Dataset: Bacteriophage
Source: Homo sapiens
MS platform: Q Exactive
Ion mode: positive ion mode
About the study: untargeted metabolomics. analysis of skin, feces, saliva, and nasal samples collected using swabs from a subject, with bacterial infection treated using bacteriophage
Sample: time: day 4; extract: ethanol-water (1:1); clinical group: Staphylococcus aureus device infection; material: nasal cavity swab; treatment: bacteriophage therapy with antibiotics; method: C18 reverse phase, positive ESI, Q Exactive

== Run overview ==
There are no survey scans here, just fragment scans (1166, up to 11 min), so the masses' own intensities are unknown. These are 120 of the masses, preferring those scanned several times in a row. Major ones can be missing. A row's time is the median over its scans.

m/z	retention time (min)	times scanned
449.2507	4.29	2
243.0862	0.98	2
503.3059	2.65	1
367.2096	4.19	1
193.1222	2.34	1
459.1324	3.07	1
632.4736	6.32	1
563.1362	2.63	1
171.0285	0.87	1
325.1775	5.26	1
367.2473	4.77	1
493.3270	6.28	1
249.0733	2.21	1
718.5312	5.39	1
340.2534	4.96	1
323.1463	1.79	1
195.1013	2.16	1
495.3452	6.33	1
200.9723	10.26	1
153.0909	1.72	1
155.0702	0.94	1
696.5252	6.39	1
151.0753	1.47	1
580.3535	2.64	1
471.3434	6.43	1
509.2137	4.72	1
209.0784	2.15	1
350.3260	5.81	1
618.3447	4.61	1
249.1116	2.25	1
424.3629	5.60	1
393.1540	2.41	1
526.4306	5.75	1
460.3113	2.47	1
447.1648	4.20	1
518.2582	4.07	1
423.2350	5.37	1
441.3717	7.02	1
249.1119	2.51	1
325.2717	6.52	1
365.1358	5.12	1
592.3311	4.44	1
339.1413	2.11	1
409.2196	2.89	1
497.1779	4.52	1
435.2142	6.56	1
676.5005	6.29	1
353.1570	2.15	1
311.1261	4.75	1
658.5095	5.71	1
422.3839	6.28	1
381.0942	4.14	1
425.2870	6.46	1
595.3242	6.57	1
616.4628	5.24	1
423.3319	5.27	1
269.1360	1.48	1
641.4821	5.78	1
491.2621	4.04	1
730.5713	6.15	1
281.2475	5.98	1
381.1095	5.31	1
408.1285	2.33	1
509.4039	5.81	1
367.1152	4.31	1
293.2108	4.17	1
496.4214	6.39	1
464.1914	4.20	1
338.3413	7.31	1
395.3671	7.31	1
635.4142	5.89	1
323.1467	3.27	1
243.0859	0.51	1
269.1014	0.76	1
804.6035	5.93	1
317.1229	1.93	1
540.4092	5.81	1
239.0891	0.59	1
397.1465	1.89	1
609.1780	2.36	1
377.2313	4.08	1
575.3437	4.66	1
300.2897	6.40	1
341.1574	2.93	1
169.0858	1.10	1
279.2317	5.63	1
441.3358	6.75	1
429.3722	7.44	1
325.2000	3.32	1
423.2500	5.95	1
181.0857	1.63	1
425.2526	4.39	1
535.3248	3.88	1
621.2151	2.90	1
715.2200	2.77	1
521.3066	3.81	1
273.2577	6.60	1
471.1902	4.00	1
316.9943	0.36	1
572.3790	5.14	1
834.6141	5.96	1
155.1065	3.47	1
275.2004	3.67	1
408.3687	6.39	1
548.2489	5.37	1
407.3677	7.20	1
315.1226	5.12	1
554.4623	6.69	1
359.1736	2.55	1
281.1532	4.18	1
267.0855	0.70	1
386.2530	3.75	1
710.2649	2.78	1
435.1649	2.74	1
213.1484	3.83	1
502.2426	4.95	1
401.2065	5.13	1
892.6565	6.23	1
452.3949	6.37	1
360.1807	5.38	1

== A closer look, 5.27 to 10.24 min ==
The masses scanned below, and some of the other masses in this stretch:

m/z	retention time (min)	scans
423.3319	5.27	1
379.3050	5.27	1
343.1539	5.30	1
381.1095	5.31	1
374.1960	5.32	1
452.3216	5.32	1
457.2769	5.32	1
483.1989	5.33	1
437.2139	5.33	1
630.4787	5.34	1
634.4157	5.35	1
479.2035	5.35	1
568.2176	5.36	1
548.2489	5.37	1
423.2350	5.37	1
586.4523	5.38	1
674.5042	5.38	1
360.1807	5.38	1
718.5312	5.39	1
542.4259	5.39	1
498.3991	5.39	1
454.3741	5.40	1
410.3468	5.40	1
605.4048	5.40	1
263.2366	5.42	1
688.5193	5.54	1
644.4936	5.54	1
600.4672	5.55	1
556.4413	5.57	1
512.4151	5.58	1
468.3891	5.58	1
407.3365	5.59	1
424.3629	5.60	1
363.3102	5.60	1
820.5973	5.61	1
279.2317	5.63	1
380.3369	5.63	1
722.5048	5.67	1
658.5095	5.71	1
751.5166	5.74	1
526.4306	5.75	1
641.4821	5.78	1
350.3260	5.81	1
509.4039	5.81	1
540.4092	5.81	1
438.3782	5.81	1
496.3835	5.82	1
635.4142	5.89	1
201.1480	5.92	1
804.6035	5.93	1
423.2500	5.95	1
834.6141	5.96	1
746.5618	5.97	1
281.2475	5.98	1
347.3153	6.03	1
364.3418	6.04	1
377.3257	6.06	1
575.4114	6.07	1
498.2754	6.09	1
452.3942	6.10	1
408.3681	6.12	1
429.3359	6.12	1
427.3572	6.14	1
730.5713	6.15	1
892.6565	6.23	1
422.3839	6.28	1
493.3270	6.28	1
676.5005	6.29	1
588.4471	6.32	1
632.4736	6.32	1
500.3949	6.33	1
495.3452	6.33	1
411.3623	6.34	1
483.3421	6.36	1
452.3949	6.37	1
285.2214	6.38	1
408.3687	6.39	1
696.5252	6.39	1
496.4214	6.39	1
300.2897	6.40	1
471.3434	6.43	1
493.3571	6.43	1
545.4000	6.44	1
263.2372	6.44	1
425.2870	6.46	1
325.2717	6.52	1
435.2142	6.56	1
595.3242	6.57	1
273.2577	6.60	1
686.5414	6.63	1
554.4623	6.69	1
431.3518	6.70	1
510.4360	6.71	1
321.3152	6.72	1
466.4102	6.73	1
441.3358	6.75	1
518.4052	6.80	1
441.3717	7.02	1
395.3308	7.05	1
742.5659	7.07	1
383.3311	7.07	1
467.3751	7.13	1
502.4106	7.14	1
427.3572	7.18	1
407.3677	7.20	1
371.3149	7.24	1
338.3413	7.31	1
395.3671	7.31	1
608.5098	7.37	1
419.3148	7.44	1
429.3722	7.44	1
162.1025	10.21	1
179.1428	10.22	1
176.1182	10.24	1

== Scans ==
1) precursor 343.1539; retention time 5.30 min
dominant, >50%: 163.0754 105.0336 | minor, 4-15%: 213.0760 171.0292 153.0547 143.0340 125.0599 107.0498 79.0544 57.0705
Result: [M+H]+ of C20H22O5; probably Di(propylene glycol) dibenzoate, CC(COCC(C)OC(=O)c1ccccc1)OC(=O)c1ccccc1 or a near isomer. Class: Benzene and substituted derivatives.
Candidates for C20H22O5 [M+H]+, with the chance of each:
- 0.35 Di(propylene glycol) dibenzoate, CC(COCC(C)OC(=O)c1ccccc1)OC(=O)c1ccccc1
- 0.14 2-(2-benzoyloxypropoxy)propyl benzoate, CC(COC(=O)c1ccccc1)OCC(C)OC(=O)c1ccccc1
- 0.08 1-(1-benzoyloxypropoxy)propyl benzoate, CCC(OC(=O)c1ccccc1)OC(CC)OC(=O)c1ccccc1
- 0.04 3-(3-benzoyloxypropoxy)propyl benzoate, O=C(OCCCOCCCOC(=O)c1ccccc1)c1ccccc1
- 0.39 other
Fragment ions:
- 213.0760 C10H13O5+
- 171.0292 C7H7O5+
- 163.0754 C10H11O2+
- 153.0547 C8H9O3+
- 143.0340 C6H7O4+
- 125.0599 C7H9O2+
- 107.0498 C7H7O+
- 105.0336 C7H5O+
- 79.0544 C6H7+
- 57.0705 C4H9+

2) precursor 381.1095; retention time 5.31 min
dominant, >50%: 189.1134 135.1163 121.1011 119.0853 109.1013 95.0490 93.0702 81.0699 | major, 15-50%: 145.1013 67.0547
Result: Elutes with scan 1, and the two masses fit one molecule, C20H22O5, as [M+H]+ there and [M+K]+ here. The ion is then C20H22KO5+.
Fragment ions:
- 145.1013 C11H13+
- 135.1163 C10H15+
- 121.1011 C9H13+
- 119.0853 C9H11+
- 109.1013 C8H13+
- 95.0490 C6H7O+
- 93.0702 C7H9+
- 81.0699 C6H9+
- 67.0547 C5H7+

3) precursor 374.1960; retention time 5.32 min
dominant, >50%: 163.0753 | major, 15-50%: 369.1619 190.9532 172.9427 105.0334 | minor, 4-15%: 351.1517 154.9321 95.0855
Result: Ion formula probably C21H28NO5+.
Fragment ions:
- 163.0753 C10H11O2+
- 105.0334 C7H5O+
- 95.0855 C7H11+

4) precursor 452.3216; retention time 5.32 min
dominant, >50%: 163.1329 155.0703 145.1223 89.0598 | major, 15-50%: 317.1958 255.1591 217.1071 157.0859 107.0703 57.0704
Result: [M+NH4]+ of C22H42O8, probably Bis[2-(2-butoxyethoxy)ethyl] hexandioate, CCCCOCCOCCOC(=O)CCCCC(=O)OCCOCCOCCCC.
Candidates for C22H42O8 [M+NH4]+, with the chance of each:
- 0.71 Bis[2-(2-butoxyethoxy)ethyl] hexandioate, CCCCOCCOCCOC(=O)CCCCC(=O)OCCOCCOCCCC
- 0.03 bis[2-(2-butoxyethoxy)ethyl] 2-propylpropanedioate, CCCCOCCOCCOC(=O)C(CCC)C(=O)OCCOCCOCCCC
- 0.26 other
Fragment ions:
- 217.1071 C10H17O5+
- 163.1329 C8H19O3+ (piece *OCCOCCOCCCC)
- 157.0859 C8H13O3+
- 155.0703 C8H11O3+
- 145.1223 C8H17O2+ (piece *CCOCCOCCCC)
- 107.0703 C4H11O3+
- 89.0598 C4H9O2+
- 57.0704 C4H9+ (piece *CCCC)

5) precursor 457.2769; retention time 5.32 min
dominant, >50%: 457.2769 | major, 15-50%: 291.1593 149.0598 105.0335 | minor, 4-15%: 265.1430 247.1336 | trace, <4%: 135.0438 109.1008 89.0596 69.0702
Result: Elutes with scan 4, and the two masses fit one molecule, C22H42O8, as [M+NH4]+ there and [M+Na]+ here. [M+Na]+ of C22H42O8; best candidate, uncertain: Bis[2-(2-butoxyethoxy)ethyl] hexandioate, CCCCOCCOCCOC(=O)CCCCC(=O)OCCOCCOCCCC. Another ion of the same compound would help confirm this.
Fragment ions:
- 457.2769 C22H42NaO8+ precursor
- 247.1336 C15H19O3+
- 149.0598 C9H9O2+
- 135.0438 C8H7O2+
- 109.1008 C8H13+
- 105.0335 C7H5O+
- 89.0596 C4H9O2+
- 69.0702 C5H9+

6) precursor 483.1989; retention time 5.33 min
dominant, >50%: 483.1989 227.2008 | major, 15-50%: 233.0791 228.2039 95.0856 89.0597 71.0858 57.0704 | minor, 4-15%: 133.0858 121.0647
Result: Likely formula C25H32O8 ([M+Na]+, ion C25H32NaO8+).
Fragment ions:
- 483.1989 C25H32NaO8+ precursor
- 233.0791 C11H14NaO4+
- 227.2008 C14H27O2+
- 133.0858 C6H13O3+
- 121.0647 C8H9O+
- 95.0856 C7H11+
- 89.0597 C4H9O2+
- 71.0858 C5H11+
- 57.0704 C4H9+

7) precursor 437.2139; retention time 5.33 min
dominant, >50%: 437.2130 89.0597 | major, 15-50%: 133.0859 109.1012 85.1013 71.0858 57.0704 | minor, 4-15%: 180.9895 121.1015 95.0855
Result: Ion formula probably C21H34NaO8+. This scan alone may not settle the call.
Fragment ions:
- 437.2130 C21H34NaO8+ precursor
- 133.0859 C6H13O3+
- 121.1015 C9H13+
- 109.1012 C8H13+
- 95.0855 C7H11+
- 89.0597 C4H9O2+
- 85.1013 C6H13+
- 71.0858 C5H11+
- 57.0704 C4H9+

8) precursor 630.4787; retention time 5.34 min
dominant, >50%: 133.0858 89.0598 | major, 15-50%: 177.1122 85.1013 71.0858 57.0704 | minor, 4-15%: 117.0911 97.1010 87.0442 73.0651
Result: [M+NH4]+ of C31H64O11; a weak lead is CCCCCCCCCCCOCCOCCOCCOCCOCCOCCOCCOCCOCCOCCO or something close to it. Class: Organooxygen compounds.
Fragment ions:
- 177.1122 C8H17O4+
- 133.0858 C6H13O3+
- 117.0911 C6H13O2+
- 97.1010 C7H13+
- 89.0598 C4H9O2+
- 87.0442 C4H7O2+
- 85.1013 C6H13+
- 73.0651 C4H9O+
- 71.0858 C5H11+
- 57.0704 C4H9+

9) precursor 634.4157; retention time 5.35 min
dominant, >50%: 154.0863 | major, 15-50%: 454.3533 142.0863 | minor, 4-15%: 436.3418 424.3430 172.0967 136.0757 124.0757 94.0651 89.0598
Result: Mass differences fit C6H12O6 to 454.3533. Tentative formulas, best first: C32H60NO11+ 0.79. Assuming C32H60NO11+: assigned ions: 454.3533 C26H48NO5+, 436.3418 C26H46NO4+, 424.3430 C25H46NO4+, 172.0967 C8H14NO3+, 154.0863 C8H12NO2+, 89.0598 C4H9O2+.

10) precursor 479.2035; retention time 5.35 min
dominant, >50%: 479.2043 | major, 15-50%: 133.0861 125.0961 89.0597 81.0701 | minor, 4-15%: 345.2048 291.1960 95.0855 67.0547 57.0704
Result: Likely formula C26H32O7 ([M+Na]+, ion C26H32NaO7+). Another ion of the same compound would help confirm this.
Fragment ions:
- 479.2043 C26H32NaO7+ precursor
- 345.2048 C21H29O4+
- 291.1960 C18H27O3+
- 125.0961 C8H13O+
- 95.0855 C7H11+
- 81.0701 C6H9+
- 67.0547 C5H7+
- 57.0704 C4H9+

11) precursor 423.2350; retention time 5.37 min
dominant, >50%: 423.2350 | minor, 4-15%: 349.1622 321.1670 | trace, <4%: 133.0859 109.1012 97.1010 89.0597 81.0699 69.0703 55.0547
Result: Likely formula C21H36O7 ([M+Na]+, ion C21H36NaO7+).
Fragment ions:
- 423.2350 C21H36NaO7+ precursor
- 349.1622 C17H26NaO6+ loss of C4H10O
- 321.1670 C16H26NaO5+
- 133.0859 C6H13O3+
- 109.1012 C8H13+
- 97.1010 C7H13+
- 89.0597 C4H9O2+
- 81.0699 C6H9+
- 69.0703 C5H9+
- 55.0547 C4H7+

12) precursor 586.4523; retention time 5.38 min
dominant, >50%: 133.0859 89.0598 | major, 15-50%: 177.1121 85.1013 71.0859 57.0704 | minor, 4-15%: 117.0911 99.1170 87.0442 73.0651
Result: [M+NH4]+ of C29H60O10; a weak lead is CCCCCCCCCCCOCCOCCOCCOCCOCCOCCOCCOCCOCCO or something close to it. Class: Organooxygen compounds.
Fragment ions:
- 177.1121 C8H17O4+
- 133.0859 C6H13O3+
- 117.0911 C6H13O2+
- 99.1170 C7H15+
- 89.0598 C4H9O2+
- 87.0442 C4H7O2+
- 85.1013 C6H13+
- 73.0651 C4H9O+
- 71.0859 C5H11+
- 57.0704 C4H9+

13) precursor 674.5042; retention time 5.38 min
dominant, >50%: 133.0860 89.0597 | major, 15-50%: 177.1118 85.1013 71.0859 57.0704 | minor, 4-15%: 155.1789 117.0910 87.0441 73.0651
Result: [M+NH4]+ of C33H68O12; a weak lead is CCCCCCCCCCCOCCOCCOCCOCCOCCOCCOCCOCCOCCOCCOCCO or something close to it. Class: Organooxygen compounds.
Fragment ions:
- 177.1118 C8H17O4+
- 155.1789 C11H23+
- 133.0860 C6H13O3+
- 117.0910 C6H13O2+
- 89.0597 C4H9O2+
- 87.0441 C4H7O2+
- 85.1013 C6H13+
- 73.0651 C4H9O+
- 71.0859 C5H11+
- 57.0704 C4H9+

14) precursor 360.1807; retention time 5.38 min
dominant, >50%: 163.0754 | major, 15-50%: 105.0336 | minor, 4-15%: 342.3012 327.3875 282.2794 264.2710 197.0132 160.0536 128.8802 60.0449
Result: Appears at about the same time as scan 1, and the two masses fit one molecule, C20H22O5, as [M+H]+ there and [M+NH4]+ here. [M+NH4]+ of C20H22O5; a weak lead is Di(propylene glycol) dibenzoate, CC(COCC(C)OC(=O)c1ccccc1)OC(=O)c1ccccc1 or something close to it. Class: Benzene and substituted derivatives.
Candidates for C20H22O5 [M+NH4]+, with the chance of each:
- 0.37 Di(propylene glycol) dibenzoate, CC(COCC(C)OC(=O)c1ccccc1)OC(=O)c1ccccc1
- 0.15 2-(2-benzoyloxypropoxy)propyl benzoate, CC(COC(=O)c1ccccc1)OCC(C)OC(=O)c1ccccc1
- 0.12 3-(3-benzoyloxypropoxy)propyl benzoate, O=C(OCCCOCCCOC(=O)c1ccccc1)c1ccccc1
- 0.08 2-(1-benzoyloxypropan-2-yloxy)propyl benzoate, CC(COC(=O)c1ccccc1)OC(C)COC(=O)c1ccccc1
- 0.28 other
Fragment ions:
- 163.0754 C10H11O2+
- 105.0336 C7H5O+

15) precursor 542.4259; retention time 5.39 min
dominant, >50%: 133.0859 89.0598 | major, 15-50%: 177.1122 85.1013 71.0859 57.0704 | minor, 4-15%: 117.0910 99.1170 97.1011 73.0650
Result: [M+NH4]+ of C27H56O9; a weak lead is CCCCCCCCCCCOCCOCCOCCOCCOCCOCCOCCOCCO or something close to it. Class: Organooxygen compounds.
Fragment ions:
- 177.1122 C8H17O4+
- 133.0859 C6H13O3+
- 117.0910 C6H13O2+
- 99.1170 C7H15+
- 97.1011 C7H13+
- 89.0598 C4H9O2+
- 85.1013 C6H13+
- 73.0650 C4H9O+
- 71.0859 C5H11+
- 57.0704 C4H9+

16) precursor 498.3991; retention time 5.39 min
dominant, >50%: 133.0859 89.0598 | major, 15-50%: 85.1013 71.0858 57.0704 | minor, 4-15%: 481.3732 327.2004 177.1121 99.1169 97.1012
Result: [M+NH4]+ of C25H52O8; a weak lead is CCCCCCCCCCCOCCOCCOCCOCCOCCOCCOCCO or something close to it. Class: Organooxygen compounds.
Fragment ions:
- 481.3732 C25H53O8+ loss of NH3
- 327.2004 C14H31O8+
- 177.1121 C8H17O4+
- 133.0859 C6H13O3+
- 99.1169 C7H15+
- 97.1012 C7H13+
- 89.0598 C4H9O2+
- 85.1013 C6H13+
- 71.0858 C5H11+
- 57.0704 C4H9+

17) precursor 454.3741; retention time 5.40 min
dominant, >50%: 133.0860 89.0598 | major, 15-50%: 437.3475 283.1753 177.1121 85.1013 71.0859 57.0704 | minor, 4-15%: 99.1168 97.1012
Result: [M+NH4]+ of C23H48O7; a weak lead is CCCCCCCCCCCOCCOCCOCCOCCOCCOCCO or something close to it. Class: Organooxygen compounds.
Fragment ions:
- 437.3475 C23H49O7+ loss of NH3
- 283.1753 C12H27O7+
- 177.1121 C8H17O4+
- 133.0860 C6H13O3+
- 99.1168 C7H15+
- 97.1012 C7H13+
- 89.0598 C4H9O2+
- 85.1013 C6H13+
- 71.0859 C5H11+
- 57.0704 C4H9+

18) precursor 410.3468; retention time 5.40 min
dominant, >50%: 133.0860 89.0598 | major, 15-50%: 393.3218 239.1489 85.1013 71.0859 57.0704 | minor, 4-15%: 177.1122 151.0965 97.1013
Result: [M+NH4]+ of C21H44O6; a weak lead is 2-[2-[2-[2-(2-undecoxyethoxy)ethoxy]ethoxy]ethoxy]ethanol, CCCCCCCCCCCOCCOCCOCCOCCOCCO or something close to it. Class: Organooxygen compounds.
Fragment ions:
- 393.3218 C21H45O6+ loss of NH3
- 239.1489 C10H23O6+
- 151.0965 C6H15O4+
- 97.1013 C7H13+
- 85.1013 C6H13+
- 71.0859 C5H11+
- 57.0704 C4H9+

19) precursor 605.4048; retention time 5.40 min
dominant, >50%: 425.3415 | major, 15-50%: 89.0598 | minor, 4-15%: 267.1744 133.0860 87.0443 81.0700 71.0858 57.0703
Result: Ion formula probably C35H57O8+.
Fragment ions:
- 425.3415 C29H45O2+
- 267.1744 C19H23O+
- 87.0443 C4H7O2+
- 81.0700 C6H9+
- 71.0858 C5H11+
- 57.0703 C4H9+

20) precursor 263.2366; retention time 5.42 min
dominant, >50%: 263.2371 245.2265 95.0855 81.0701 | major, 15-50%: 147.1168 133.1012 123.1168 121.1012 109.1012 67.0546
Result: The ion is C18H31O+. Class: Fatty Acyls.
Fragment ions:
- 263.2371 C18H31O+ precursor
- 245.2265 C18H29+ loss of H2O
- 147.1168 C11H15+
- 133.1012 C10H13+
- 123.1168 C9H15+
- 121.1012 C9H13+
- 109.1012 C8H13+
- 95.0855 C7H11+
- 81.0701 C6H9+
- 67.0546 C5H7+

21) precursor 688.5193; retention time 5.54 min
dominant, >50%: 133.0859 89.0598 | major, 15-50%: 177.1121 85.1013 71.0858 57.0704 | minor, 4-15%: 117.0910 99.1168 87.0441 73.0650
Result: [M+NH4]+ of C34H70O12; a weak lead is CCCCCCCCCCCCOCCOCCOCCOCCOCCOCCOCCOCCOCCOCCOCCO or something close to it. Class: Organooxygen compounds.
Fragment ions:
- 177.1121 C8H17O4+
- 133.0859 C6H13O3+
- 117.0910 C6H13O2+
- 99.1168 C7H15+
- 89.0598 C4H9O2+
- 87.0441 C4H7O2+
- 85.1013 C6H13+
- 73.0650 C4H9O+
- 71.0858 C5H11+
- 57.0704 C4H9+

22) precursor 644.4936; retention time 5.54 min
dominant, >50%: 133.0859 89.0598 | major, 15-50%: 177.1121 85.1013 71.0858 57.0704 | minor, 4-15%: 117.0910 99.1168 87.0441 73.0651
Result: [M+NH4]+ of C32H66O11; a weak lead is CCCCCCCCCCCCOCCOCCOCCOCCOCCOCCOCCOCCOCCOCCO or something close to it. Class: Organooxygen compounds.
Fragment ions:
- 177.1121 C8H17O4+
- 133.0859 C6H13O3+
- 117.0910 C6H13O2+
- 99.1168 C7H15+
- 89.0598 C4H9O2+
- 87.0441 C4H7O2+
- 85.1013 C6H13+
- 73.0651 C4H9O+
- 71.0858 C5H11+
- 57.0704 C4H9+

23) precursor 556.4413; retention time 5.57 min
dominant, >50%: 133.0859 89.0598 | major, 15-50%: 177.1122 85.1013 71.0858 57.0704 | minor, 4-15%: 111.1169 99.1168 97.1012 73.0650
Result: [M+NH4]+ of C28H58O9; probably Octaethylene glycol monododecyl ether, CCCCCCCCCCCCOCCOCCOCCOCCOCCOCCOCCOCCO or a near isomer. Class: Organooxygen compounds.
Fragment ions:
- 177.1122 C8H17O4+
- 133.0859 C6H13O3+
- 111.1169 C8H15+
- 99.1168 C7H15+
- 97.1012 C7H13+
- 89.0598 C4H9O2+
- 85.1013 C6H13+
- 73.0650 C4H9O+
- 71.0858 C5H11+
- 57.0704 C4H9+

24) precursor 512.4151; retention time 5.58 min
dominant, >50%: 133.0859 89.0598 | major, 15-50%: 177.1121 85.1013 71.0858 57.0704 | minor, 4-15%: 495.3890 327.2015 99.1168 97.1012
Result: [M+NH4]+ of C26H54O8; a weak lead is Dodecylheptaglycol, CCCCCCCCCCCCOCCOCCOCCOCCOCCOCCOCCO or something close to it. Class: Organooxygen compounds.
Fragment ions:
- 495.3890 C26H55O8+ loss of NH3
- 327.2015 C14H31O8+
- 177.1121 C8H17O4+
- 133.0859 C6H13O3+
- 99.1168 C7H15+
- 97.1012 C7H13+
- 89.0598 C4H9O2+
- 85.1013 C6H13+
- 71.0858 C5H11+
- 57.0704 C4H9+

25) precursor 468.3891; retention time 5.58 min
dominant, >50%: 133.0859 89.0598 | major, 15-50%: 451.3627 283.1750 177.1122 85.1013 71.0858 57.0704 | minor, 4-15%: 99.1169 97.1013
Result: [M+NH4]+ of C24H50O7; a weak lead is Hexaethylene glycol monododecyl ether, CCCCCCCCCCCCOCCOCCOCCOCCOCCOCCO or something close to it. Class: Organooxygen compounds.
Fragment ions:
- 451.3627 C24H51O7+ loss of NH3
- 283.1750 C12H27O7+
- 99.1169 C7H15+
- 97.1013 C7H13+
- 85.1013 C6H13+
- 71.0858 C5H11+
- 57.0704 C4H9+

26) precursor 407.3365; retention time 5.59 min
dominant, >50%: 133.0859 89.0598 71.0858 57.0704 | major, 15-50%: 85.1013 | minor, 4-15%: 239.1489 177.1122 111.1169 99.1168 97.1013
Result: [M+H]+, C22H46O6, CCCCCCCCCCCCOCCOCCOCCOCCOCCO, Laureth-5 [level 2] Chain isomers are possible. (Organic oxygen compounds / Organooxygen compounds).
Fragment ions:
- 239.1489 C10H23O6+
- 111.1169 C8H15+
- 99.1168 C7H15+
- 97.1013 C7H13+
- 85.1013 C6H13+
- 71.0858 C5H11+
- 57.0704 C4H9+

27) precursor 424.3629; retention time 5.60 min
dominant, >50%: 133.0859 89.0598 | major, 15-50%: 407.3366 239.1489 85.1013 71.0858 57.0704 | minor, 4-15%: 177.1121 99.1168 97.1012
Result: Elutes with scan 26, and together they fit one molecule, C22H46O6, as [M+H]+ there and [M+NH4]+ here. [M+NH4]+ of C22H46O6; a weak lead is Laureth-5, CCCCCCCCCCCCOCCOCCOCCOCCOCCO or something close to it. Class: Organooxygen compounds.
Fragment ions:
- 407.3366 C22H47O6+ loss of NH3
- 239.1489 C10H23O6+
- 99.1168 C7H15+
- 97.1012 C7H13+
- 85.1013 C6H13+
- 71.0858 C5H11+
- 57.0704 C4H9+

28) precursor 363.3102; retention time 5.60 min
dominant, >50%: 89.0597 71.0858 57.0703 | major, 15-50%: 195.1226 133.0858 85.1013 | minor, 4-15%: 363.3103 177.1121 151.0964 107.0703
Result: C20H42O5, seen as [M+H]+. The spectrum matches 3,6,9,12-Tetraoxatetracosan-1-ol, CCCCCCCCCCCCOCCOCCOCCOCCO (MSI level 2). Chain isomers are possible.
Fragment ions:
- 363.3103 C20H43O5+ precursor
- 195.1226 C8H19O5+
- 151.0964 C6H15O4+
- 107.0703 C4H11O3+
- 85.1013 C6H13+
- 71.0858 C5H11+
- 57.0703 C4H9+

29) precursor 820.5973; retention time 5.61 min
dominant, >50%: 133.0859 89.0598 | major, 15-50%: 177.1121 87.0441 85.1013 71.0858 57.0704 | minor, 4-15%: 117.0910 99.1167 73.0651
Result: Likely formula C40H82O15 ([M+NH4]+, ion C40H86NO15+).
Candidates for C40H82O15 [M+NH4]+, with the chance of each:
- 0.42 CCCCCCCCCCCCOCCOCCOCCOCCOCCOCCOCCOCCOCCOCCOCCOCCOCCOCCO
- 0.58 other
Fragment ions:
- 177.1121 C8H17O4+
- 133.0859 C6H13O3+
- 117.0910 C6H13O2+
- 99.1167 C7H15+
- 89.0598 C4H9O2+
- 87.0441 C4H7O2+
- 85.1013 C6H13+
- 73.0651 C4H9O+
- 71.0858 C5H11+
- 57.0704 C4H9+

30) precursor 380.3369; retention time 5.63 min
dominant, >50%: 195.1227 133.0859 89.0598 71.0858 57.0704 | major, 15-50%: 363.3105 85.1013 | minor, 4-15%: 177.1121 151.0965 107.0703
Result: Appears at about the same time as scan 28, and the two masses fit one molecule, C20H42O5, as [M+H]+ there and [M+NH4]+ here. [M+NH4]+ of C20H42O5; probably 3,6,9,12-Tetraoxatetracosan-1-ol, CCCCCCCCCCCCOCCOCCOCCOCCO or a near isomer. Class: Organooxygen compounds.
Fragment ions:
- 363.3105 C20H43O5+ loss of NH3
- 195.1227 C8H19O5+
- 151.0965 C6H15O4+
- 107.0703 C4H11O3+
- 85.1013 C6H13+
- 71.0858 C5H11+
- 57.0704 C4H9+

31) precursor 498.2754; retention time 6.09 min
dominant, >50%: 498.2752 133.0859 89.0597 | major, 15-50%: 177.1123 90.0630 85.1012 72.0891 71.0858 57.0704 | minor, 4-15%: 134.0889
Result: Ion formula probably C24H42NaO9+. The selected precursor is its M+1 isotope peak.

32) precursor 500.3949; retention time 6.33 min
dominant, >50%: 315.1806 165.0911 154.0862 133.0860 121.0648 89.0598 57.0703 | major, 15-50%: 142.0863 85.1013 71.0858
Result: The ion is C28H54NO6+. Class: Benzene and substituted derivatives.
Fragment ions:
- 315.1806 C16H27O6+
- 165.0911 C10H13O2+
- 154.0862 C8H12NO2+
- 121.0648 C8H9O+
- 85.1013 C6H13+
- 71.0858 C5H11+
- 57.0703 C4H9+

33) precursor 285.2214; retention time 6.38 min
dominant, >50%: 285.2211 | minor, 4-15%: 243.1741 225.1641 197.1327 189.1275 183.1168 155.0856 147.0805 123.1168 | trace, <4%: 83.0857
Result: Likely formula C20H28O ([M+H]+, ion C20H29O+). Class: Prenol lipids.
Candidates for C20H28O [M+H]+, with the chance of each:
- 0.49 7-Dehydroabietanone, CC(C)c1ccc2c(c1)C(=O)CC1C(C)(C)CCCC21C
- 0.51 other
Fragment ions:
- 285.2211 C20H29O+ precursor
- 243.1741 C17H23O+ loss of C3H6
- 225.1641 C17H21+ loss of C3H8O
- 197.1327 C15H17+ loss of C5H12O
- 189.1275 C13H17O+ loss of C7H12
- 183.1168 C14H15+
- 155.0856 C12H11+
- 147.0805 C10H11O+
- 123.1168 C9H15+
- 83.0857 C6H11+

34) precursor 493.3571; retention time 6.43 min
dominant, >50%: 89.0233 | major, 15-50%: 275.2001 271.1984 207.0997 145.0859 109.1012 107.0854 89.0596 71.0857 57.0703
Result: Low-mass fragments fit 145.0859 C7H13O3+, 109.1012 C8H13+, 107.0854 C8H11+, 89.0596 C4H9O2+, 89.0233 C3H5O3+, 71.0857 C5H11+, 57.0703 C4H9+. Commonly read as 89.0596 (polyethylene glycol unit), though other structures fit.

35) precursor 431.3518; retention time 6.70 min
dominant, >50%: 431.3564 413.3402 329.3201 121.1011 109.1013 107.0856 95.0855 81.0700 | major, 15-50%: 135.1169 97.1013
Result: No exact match. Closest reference: 22R-hydroxycholesterol (LMST01010086), CC(C)CCC(O)C(C)C1CCC2C3CC=C4CC(O)CCC4(C)C3CCC12C ([M+H-H2O]+ 385.3465), shifted by +46.0055 (+CH2O2). That gives C28H47O3+. Treat the relationship as a lead only.
Fragment ions:
- 431.3564 C28H47O3+ precursor
- 413.3402 C28H45O2+ loss of H2O
- 135.1169 C10H15+
- 121.1011 C9H13+
- 109.1013 C8H13+
- 107.0856 C8H11+
- 97.1013 C7H13+
- 95.0855 C7H11+
- 81.0700 C6H9+

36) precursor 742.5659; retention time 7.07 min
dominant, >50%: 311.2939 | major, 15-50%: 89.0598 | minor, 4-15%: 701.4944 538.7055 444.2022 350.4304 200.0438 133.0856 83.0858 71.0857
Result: Likely formula C38H76O12 ([M+NH4]+, ion C38H80NO12+). Class: Fatty Acyls.
Candidates for C38H76O12 [M+NH4]+, with the chance of each:
- 0.46 CCCCCCCCCCCCCCCCCC(=O)OCCOCCOCCOCCOCCOCCOCCOCCOCCOCCO
- 0.54 other
Fragment ions:
- 311.2939 C20H39O2+
- 133.0856 C6H13O3+
- 89.0598 C4H9O2+
- 83.0858 C6H11+
- 71.0857 C5H11+

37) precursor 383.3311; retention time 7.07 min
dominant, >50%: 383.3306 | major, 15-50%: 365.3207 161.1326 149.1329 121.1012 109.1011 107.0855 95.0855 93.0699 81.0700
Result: The ion is C27H43O+. Class: Steroids and steroid derivatives.
Fragment ions:
- 383.3306 C27H43O+ precursor
- 365.3207 C27H41+ loss of H2O
- 161.1326 C12H17+
- 149.1329 C11H17+
- 121.1012 C9H13+
- 109.1011 C8H13+
- 107.0855 C8H11+
- 95.0855 C7H11+
- 93.0699 C7H9+
- 81.0700 C6H9+

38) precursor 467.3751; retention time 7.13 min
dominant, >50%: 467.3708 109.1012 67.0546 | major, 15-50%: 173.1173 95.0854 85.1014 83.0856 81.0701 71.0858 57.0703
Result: Ion formula probably C28H51O5+.
Fragment ions:
- 467.3708 C28H51O5+ precursor
- 173.1173 C9H17O3+
- 109.1012 C8H13+
- 95.0854 C7H11+
- 85.1014 C6H13+
- 83.0856 C6H11+
- 81.0701 C6H9+
- 71.0858 C5H11+
- 67.0546 C5H7+
- 57.0703 C4H9+

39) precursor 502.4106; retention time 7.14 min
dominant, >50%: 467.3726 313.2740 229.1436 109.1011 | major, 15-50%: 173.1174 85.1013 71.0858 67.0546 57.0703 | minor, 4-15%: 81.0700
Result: Ion formula probably C28H56NO6+.
Fragment ions:
- 467.3726 C28H51O5+ loss of H2O + NH3
- 313.2740 C19H37O3+
- 229.1436 C12H21O4+
- 173.1174 C9H17O3+
- 109.1011 C8H13+
- 85.1013 C6H13+
- 81.0700 C6H9+
- 71.0858 C5H11+
- 67.0546 C5H7+
- 57.0703 C4H9+

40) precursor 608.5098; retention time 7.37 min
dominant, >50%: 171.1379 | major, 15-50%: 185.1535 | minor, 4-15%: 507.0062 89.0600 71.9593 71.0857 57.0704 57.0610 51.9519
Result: Ion formula probably C33H70NO8+.
Fragment ions:
- 185.1535 C11H21O2+
- 171.1379 C10H19O2+
- 71.0857 C5H11+
- 57.0704 C4H9+

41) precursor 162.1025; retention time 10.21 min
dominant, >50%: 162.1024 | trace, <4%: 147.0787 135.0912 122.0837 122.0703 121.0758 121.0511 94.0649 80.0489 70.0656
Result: The ion is C9H12N3+.
Fragment ions:
- 162.1024 C9H12N3+ precursor
- 147.0787 C8H9N3+•
- 135.0912 C8H11N2+ loss of HCN
- 122.0837 C7H10N2+•
- 122.0703 C6H8N3+ loss of C3H4
- 121.0758 C7H9N2+ loss of C2H3N
- 94.0649 C6H8N+ loss of C3H4N2
- 80.0489 C5H6N+ loss of C4H6N2
- 70.0656 C4H8N+ loss of C5H4N2

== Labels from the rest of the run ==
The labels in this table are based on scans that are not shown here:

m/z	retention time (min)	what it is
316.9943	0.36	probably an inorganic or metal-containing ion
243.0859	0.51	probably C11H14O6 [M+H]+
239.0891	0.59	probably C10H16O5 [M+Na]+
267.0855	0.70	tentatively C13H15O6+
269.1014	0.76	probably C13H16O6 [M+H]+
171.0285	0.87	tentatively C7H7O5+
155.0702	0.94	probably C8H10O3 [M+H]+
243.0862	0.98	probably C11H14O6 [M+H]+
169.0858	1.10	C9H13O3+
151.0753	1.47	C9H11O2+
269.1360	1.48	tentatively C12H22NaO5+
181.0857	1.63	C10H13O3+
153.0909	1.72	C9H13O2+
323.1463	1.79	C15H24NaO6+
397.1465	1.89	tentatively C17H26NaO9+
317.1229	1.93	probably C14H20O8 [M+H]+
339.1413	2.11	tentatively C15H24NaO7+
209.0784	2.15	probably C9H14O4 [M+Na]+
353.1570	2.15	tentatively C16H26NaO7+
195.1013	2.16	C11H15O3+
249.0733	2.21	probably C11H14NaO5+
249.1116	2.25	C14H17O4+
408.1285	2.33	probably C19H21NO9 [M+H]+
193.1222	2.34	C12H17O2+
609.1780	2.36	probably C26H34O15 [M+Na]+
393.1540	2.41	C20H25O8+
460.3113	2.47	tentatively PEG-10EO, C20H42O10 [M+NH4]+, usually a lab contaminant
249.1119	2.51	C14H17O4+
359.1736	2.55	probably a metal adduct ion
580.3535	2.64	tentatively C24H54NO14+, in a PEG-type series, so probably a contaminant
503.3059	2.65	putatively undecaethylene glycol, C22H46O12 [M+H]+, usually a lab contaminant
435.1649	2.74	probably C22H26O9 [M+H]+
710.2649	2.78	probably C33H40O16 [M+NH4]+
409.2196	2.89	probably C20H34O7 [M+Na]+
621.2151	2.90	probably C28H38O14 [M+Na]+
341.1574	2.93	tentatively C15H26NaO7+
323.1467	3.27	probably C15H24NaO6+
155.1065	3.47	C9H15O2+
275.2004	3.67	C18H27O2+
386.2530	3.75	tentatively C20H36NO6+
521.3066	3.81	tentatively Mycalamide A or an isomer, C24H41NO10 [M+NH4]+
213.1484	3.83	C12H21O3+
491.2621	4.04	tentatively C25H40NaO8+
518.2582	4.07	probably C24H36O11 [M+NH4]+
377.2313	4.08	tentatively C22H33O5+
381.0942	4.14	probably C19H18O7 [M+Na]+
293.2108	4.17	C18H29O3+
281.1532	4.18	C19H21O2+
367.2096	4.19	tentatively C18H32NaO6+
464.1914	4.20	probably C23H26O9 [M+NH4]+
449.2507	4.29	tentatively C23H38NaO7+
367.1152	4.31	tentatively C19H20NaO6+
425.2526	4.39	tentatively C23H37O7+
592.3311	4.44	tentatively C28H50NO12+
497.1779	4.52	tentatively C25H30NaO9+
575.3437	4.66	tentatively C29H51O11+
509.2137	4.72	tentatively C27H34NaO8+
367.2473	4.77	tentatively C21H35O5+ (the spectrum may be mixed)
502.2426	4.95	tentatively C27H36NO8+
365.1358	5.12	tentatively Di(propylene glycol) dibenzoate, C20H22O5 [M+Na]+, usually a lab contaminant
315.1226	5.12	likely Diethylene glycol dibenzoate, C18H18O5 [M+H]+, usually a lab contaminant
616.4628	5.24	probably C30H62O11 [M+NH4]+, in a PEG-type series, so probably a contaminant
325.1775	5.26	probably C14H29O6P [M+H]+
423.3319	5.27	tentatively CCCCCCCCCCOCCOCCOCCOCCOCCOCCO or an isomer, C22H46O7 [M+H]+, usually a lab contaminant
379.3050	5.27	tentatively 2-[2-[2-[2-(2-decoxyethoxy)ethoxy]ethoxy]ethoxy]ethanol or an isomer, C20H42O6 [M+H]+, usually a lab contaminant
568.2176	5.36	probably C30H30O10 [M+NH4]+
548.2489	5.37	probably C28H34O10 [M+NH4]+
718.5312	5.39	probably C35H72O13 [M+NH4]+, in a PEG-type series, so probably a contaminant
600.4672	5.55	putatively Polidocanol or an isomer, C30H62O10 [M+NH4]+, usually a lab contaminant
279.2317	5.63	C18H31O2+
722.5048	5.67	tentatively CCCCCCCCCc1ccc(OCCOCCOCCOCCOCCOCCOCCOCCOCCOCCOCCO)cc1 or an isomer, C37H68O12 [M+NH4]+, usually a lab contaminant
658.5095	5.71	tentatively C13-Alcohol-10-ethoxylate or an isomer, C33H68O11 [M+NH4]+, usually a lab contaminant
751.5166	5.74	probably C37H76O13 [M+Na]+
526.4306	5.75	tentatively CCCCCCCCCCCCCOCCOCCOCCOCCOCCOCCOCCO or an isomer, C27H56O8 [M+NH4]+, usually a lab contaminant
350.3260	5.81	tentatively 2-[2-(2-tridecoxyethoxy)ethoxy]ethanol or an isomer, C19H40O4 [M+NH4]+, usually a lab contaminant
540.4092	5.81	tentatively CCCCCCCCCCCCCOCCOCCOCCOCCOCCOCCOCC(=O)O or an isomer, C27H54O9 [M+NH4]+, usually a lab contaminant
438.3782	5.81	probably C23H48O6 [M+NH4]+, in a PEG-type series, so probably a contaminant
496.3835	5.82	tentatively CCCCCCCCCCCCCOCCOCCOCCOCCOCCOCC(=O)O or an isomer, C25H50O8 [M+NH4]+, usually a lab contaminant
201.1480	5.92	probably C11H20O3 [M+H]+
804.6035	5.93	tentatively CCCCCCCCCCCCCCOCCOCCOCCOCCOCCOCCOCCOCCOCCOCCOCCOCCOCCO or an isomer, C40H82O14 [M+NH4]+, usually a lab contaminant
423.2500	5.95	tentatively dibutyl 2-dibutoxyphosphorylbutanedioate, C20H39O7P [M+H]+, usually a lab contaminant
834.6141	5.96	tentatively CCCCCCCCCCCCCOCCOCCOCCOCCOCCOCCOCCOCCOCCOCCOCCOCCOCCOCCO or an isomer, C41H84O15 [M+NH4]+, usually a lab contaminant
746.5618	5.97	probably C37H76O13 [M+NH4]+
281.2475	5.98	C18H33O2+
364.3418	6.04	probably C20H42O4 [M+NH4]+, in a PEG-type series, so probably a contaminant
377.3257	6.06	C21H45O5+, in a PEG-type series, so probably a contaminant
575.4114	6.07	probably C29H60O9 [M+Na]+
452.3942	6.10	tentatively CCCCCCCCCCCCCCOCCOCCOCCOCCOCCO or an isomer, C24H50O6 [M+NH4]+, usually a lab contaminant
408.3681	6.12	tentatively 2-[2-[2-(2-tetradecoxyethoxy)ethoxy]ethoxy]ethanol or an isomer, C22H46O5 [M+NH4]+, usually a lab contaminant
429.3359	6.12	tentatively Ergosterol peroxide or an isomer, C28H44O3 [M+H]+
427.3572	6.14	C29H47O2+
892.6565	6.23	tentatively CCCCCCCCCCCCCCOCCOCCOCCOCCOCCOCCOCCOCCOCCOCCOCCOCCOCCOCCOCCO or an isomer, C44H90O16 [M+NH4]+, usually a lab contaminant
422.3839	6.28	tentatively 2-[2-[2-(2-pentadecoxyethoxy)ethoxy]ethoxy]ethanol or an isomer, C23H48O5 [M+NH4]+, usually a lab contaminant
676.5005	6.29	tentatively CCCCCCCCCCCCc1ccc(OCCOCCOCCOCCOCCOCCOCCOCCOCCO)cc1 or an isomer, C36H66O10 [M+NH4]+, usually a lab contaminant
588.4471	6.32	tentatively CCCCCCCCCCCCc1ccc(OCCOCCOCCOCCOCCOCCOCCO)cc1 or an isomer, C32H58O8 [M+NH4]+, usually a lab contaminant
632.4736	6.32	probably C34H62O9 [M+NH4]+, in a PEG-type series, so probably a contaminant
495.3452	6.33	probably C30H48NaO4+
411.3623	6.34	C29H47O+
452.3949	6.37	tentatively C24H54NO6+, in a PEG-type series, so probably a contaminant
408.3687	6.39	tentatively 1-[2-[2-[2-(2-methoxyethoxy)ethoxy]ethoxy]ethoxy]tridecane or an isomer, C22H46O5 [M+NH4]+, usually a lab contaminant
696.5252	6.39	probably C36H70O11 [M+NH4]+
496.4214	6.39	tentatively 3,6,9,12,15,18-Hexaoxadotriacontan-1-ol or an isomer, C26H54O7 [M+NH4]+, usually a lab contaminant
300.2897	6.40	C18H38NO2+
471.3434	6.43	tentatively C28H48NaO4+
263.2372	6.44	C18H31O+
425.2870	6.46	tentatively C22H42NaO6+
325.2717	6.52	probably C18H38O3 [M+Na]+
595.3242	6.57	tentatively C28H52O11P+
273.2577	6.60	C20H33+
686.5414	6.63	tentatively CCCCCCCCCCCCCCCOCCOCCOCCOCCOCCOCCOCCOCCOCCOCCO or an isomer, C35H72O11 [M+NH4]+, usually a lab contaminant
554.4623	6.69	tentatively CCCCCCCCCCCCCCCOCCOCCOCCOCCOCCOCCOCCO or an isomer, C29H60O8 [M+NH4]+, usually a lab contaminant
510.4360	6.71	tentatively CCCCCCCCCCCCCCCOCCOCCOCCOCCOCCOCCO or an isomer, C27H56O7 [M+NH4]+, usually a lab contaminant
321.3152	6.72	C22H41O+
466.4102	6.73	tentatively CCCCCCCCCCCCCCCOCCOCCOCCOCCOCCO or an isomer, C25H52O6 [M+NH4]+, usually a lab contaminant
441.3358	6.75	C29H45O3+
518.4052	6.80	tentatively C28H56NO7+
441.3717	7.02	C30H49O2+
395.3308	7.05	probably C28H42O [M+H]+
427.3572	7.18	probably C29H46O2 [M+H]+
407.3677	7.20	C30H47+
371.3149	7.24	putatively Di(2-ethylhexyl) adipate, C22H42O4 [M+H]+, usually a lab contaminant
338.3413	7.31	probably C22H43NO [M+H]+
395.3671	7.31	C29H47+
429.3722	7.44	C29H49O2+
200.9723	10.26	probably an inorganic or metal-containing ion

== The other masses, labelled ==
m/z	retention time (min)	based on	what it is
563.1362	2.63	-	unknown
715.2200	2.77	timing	probably [M+Na]+ of the molecule that gives 710.2649 (C33H40O16)
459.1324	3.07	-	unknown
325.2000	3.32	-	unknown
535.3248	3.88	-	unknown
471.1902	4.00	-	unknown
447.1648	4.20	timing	probably [M+H]+ of the molecule that gives 464.1914 (C23H26O9)
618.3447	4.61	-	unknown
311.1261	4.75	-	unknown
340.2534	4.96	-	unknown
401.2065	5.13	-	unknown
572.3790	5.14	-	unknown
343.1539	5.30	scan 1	likely Di(propylene glycol) dibenzoate or an isomer, C20H22O5 [M+H]+, usually a lab contaminant
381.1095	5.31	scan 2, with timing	probably [M+K]+ of the molecule that gives 343.1539 (likely Di(propylene glycol) dibenzoate or an isomer), usually a lab contaminant
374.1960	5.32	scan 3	tentatively C21H28NO5+
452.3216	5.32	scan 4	likely Bis[2-(2-butoxyethoxy)ethyl] hexandioate, C22H42O8 [M+NH4]+, usually a lab contaminant
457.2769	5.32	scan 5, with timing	probably [M+Na]+ of the molecule that gives 452.3216 (likely Bis[2-(2-butoxyethoxy)ethyl] hexandioate), usually a lab contaminant
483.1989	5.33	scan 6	probably C25H32O8 [M+Na]+
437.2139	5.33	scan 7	tentatively C21H34NaO8+
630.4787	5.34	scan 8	tentatively CCCCCCCCCCCOCCOCCOCCOCCOCCOCCOCCOCCOCCOCCO or an isomer, C31H64O11 [M+NH4]+, usually a lab contaminant
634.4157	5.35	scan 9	unknown
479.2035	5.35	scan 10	probably C26H32O7 [M+Na]+
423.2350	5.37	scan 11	probably C21H36O7 [M+Na]+
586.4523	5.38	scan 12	tentatively CCCCCCCCCCCOCCOCCOCCOCCOCCOCCOCCOCCOCCO or an isomer, C29H60O10 [M+NH4]+, usually a lab contaminant
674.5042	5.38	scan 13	tentatively CCCCCCCCCCCOCCOCCOCCOCCOCCOCCOCCOCCOCCOCCOCCO or an isomer, C33H68O12 [M+NH4]+, usually a lab contaminant
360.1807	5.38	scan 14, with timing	probably [M+NH4]+ of the molecule that gives 343.1539 (likely Di(propylene glycol) dibenzoate or an isomer), usually a lab contaminant
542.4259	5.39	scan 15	tentatively CCCCCCCCCCCOCCOCCOCCOCCOCCOCCOCCOCCO or an isomer, C27H56O9 [M+NH4]+, usually a lab contaminant
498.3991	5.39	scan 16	tentatively CCCCCCCCCCCOCCOCCOCCOCCOCCOCCOCCO or an isomer, C25H52O8 [M+NH4]+, usually a lab contaminant
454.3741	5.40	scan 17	tentatively CCCCCCCCCCCOCCOCCOCCOCCOCCOCCO or an isomer, C23H48O7 [M+NH4]+, usually a lab contaminant
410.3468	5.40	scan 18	tentatively 2-[2-[2-[2-(2-undecoxyethoxy)ethoxy]ethoxy]ethoxy]ethanol or an isomer, C21H44O6 [M+NH4]+, usually a lab contaminant
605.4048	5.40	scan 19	tentatively C35H57O8+
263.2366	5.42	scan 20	C18H31O+
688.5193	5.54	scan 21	tentatively CCCCCCCCCCCCOCCOCCOCCOCCOCCOCCOCCOCCOCCOCCOCCO or an isomer, C34H70O12 [M+NH4]+, usually a lab contaminant
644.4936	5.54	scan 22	tentatively CCCCCCCCCCCCOCCOCCOCCOCCOCCOCCOCCOCCOCCOCCO or an isomer, C32H66O11 [M+NH4]+, usually a lab contaminant
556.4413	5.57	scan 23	likely Octaethylene glycol monododecyl ether or an isomer, C28H58O9 [M+NH4]+, usually a lab contaminant
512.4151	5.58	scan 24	tentatively Dodecylheptaglycol or an isomer, C26H54O8 [M+NH4]+, usually a lab contaminant
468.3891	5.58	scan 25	tentatively Hexaethylene glycol monododecyl ether or an isomer, C24H50O7 [M+NH4]+, usually a lab contaminant
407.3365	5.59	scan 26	putatively Laureth-5 or an isomer, C22H46O6 [M+H]+, usually a lab contaminant
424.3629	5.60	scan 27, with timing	probably [M+NH4]+ of the molecule that gives 407.3365 (putatively Laureth-5 or an isomer), usually a lab contaminant
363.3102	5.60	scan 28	putatively 3,6,9,12-Tetraoxatetracosan-1-ol or an isomer, C20H42O5 [M+H]+, usually a lab contaminant
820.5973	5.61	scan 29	probably C40H82O15 [M+NH4]+, in a PEG-type series, so probably a contaminant
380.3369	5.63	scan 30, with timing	probably [M+NH4]+ of the molecule that gives 363.3102 (putatively 3,6,9,12-Tetraoxatetracosan-1-ol or an isomer), usually a lab contaminant
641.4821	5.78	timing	probably [M+H]+ of the molecule that gives 658.5095 (tentatively C13-Alcohol-10-ethoxylate or an isomer), usually a lab contaminant
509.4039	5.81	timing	probably [M+H]+ of the molecule that gives 526.4306 (tentatively CCCCCCCCCCCCCOCCOCCOCCOCCOCCOCCOCCO or an isomer), usually a lab contaminant
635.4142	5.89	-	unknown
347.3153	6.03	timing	probably [M+H]+ of the molecule that gives 364.3418 (C20H42O4), in a PEG-type series, so probably a contaminant
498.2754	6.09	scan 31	perhaps an isotope peak of C24H42NaO9+
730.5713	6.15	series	probably a PEG-type polymer or detergent, one of a series 44.026 Da apart in neutral mass
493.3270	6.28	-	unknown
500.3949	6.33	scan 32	C28H54NO6+, in a PEG-type series, so probably a contaminant
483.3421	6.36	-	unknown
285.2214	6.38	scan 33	probably C20H28O [M+H]+
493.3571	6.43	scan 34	unknown
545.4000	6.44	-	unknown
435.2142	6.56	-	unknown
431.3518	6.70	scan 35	C28H47O3+
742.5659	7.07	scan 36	probably C38H76O12 [M+NH4]+
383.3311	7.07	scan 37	C27H43O+
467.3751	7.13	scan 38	tentatively C28H51O5+
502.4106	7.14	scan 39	tentatively C28H56NO6+
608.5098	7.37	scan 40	tentatively C33H70NO8+
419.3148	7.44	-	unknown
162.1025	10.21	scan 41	C9H12N3+
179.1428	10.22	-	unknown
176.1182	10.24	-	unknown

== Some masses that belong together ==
- At 2.78 min, 2 masses probably come from one molecule, C33H40O16: 710.2649 [M+NH4]+ and 715.2200 [M+Na]+.
- At 4.20 min, 2 masses probably come from one molecule, C23H26O9: 464.1914 [M+NH4]+ and 447.1648 [M+H]+.
- At 5.30 min, 3 masses probably come from one molecule, likely Di(propylene glycol) dibenzoate or an isomer (C20H22O5), usually a lab contaminant: 343.1539 [M+H]+, 360.1807 [M+NH4]+ and 381.1095 [M+K]+.
- At 5.32 min, 2 masses probably come from one molecule, likely Bis[2-(2-butoxyethoxy)ethyl] hexandioate (C22H42O8), usually a lab contaminant: 452.3216 [M+NH4]+ and 457.2769 [M+Na]+.
- At 5.59 min, 2 masses probably come from one molecule, putatively Laureth-5 or an isomer (C22H46O6), usually a lab contaminant: 407.3365 [M+H]+ and 424.3629 [M+NH4]+.
- At 5.60 min, 2 masses probably come from one molecule, putatively 3,6,9,12-Tetraoxatetracosan-1-ol or an isomer (C20H42O5), usually a lab contaminant: 363.3102 [M+H]+ and 380.3369 [M+NH4]+.
- At 5.71 min, 2 masses probably come from one molecule, tentatively C13-Alcohol-10-ethoxylate or an isomer (C33H68O11), usually a lab contaminant: 658.5095 [M+NH4]+ and 641.4821 [M+H]+.
- At 5.75 min, 2 masses probably come from one molecule, tentatively CCCCCCCCCCCCCOCCOCCOCCOCCOCCOCCOCCO or an isomer (C27H56O8), usually a lab contaminant: 526.4306 [M+NH4]+ and 509.4039 [M+H]+.
- At 6.04 min, 2 masses probably come from one molecule, C20H42O4, in a PEG-type series, so probably a contaminant: 364.3418 [M+NH4]+ and 347.3153 [M+H]+.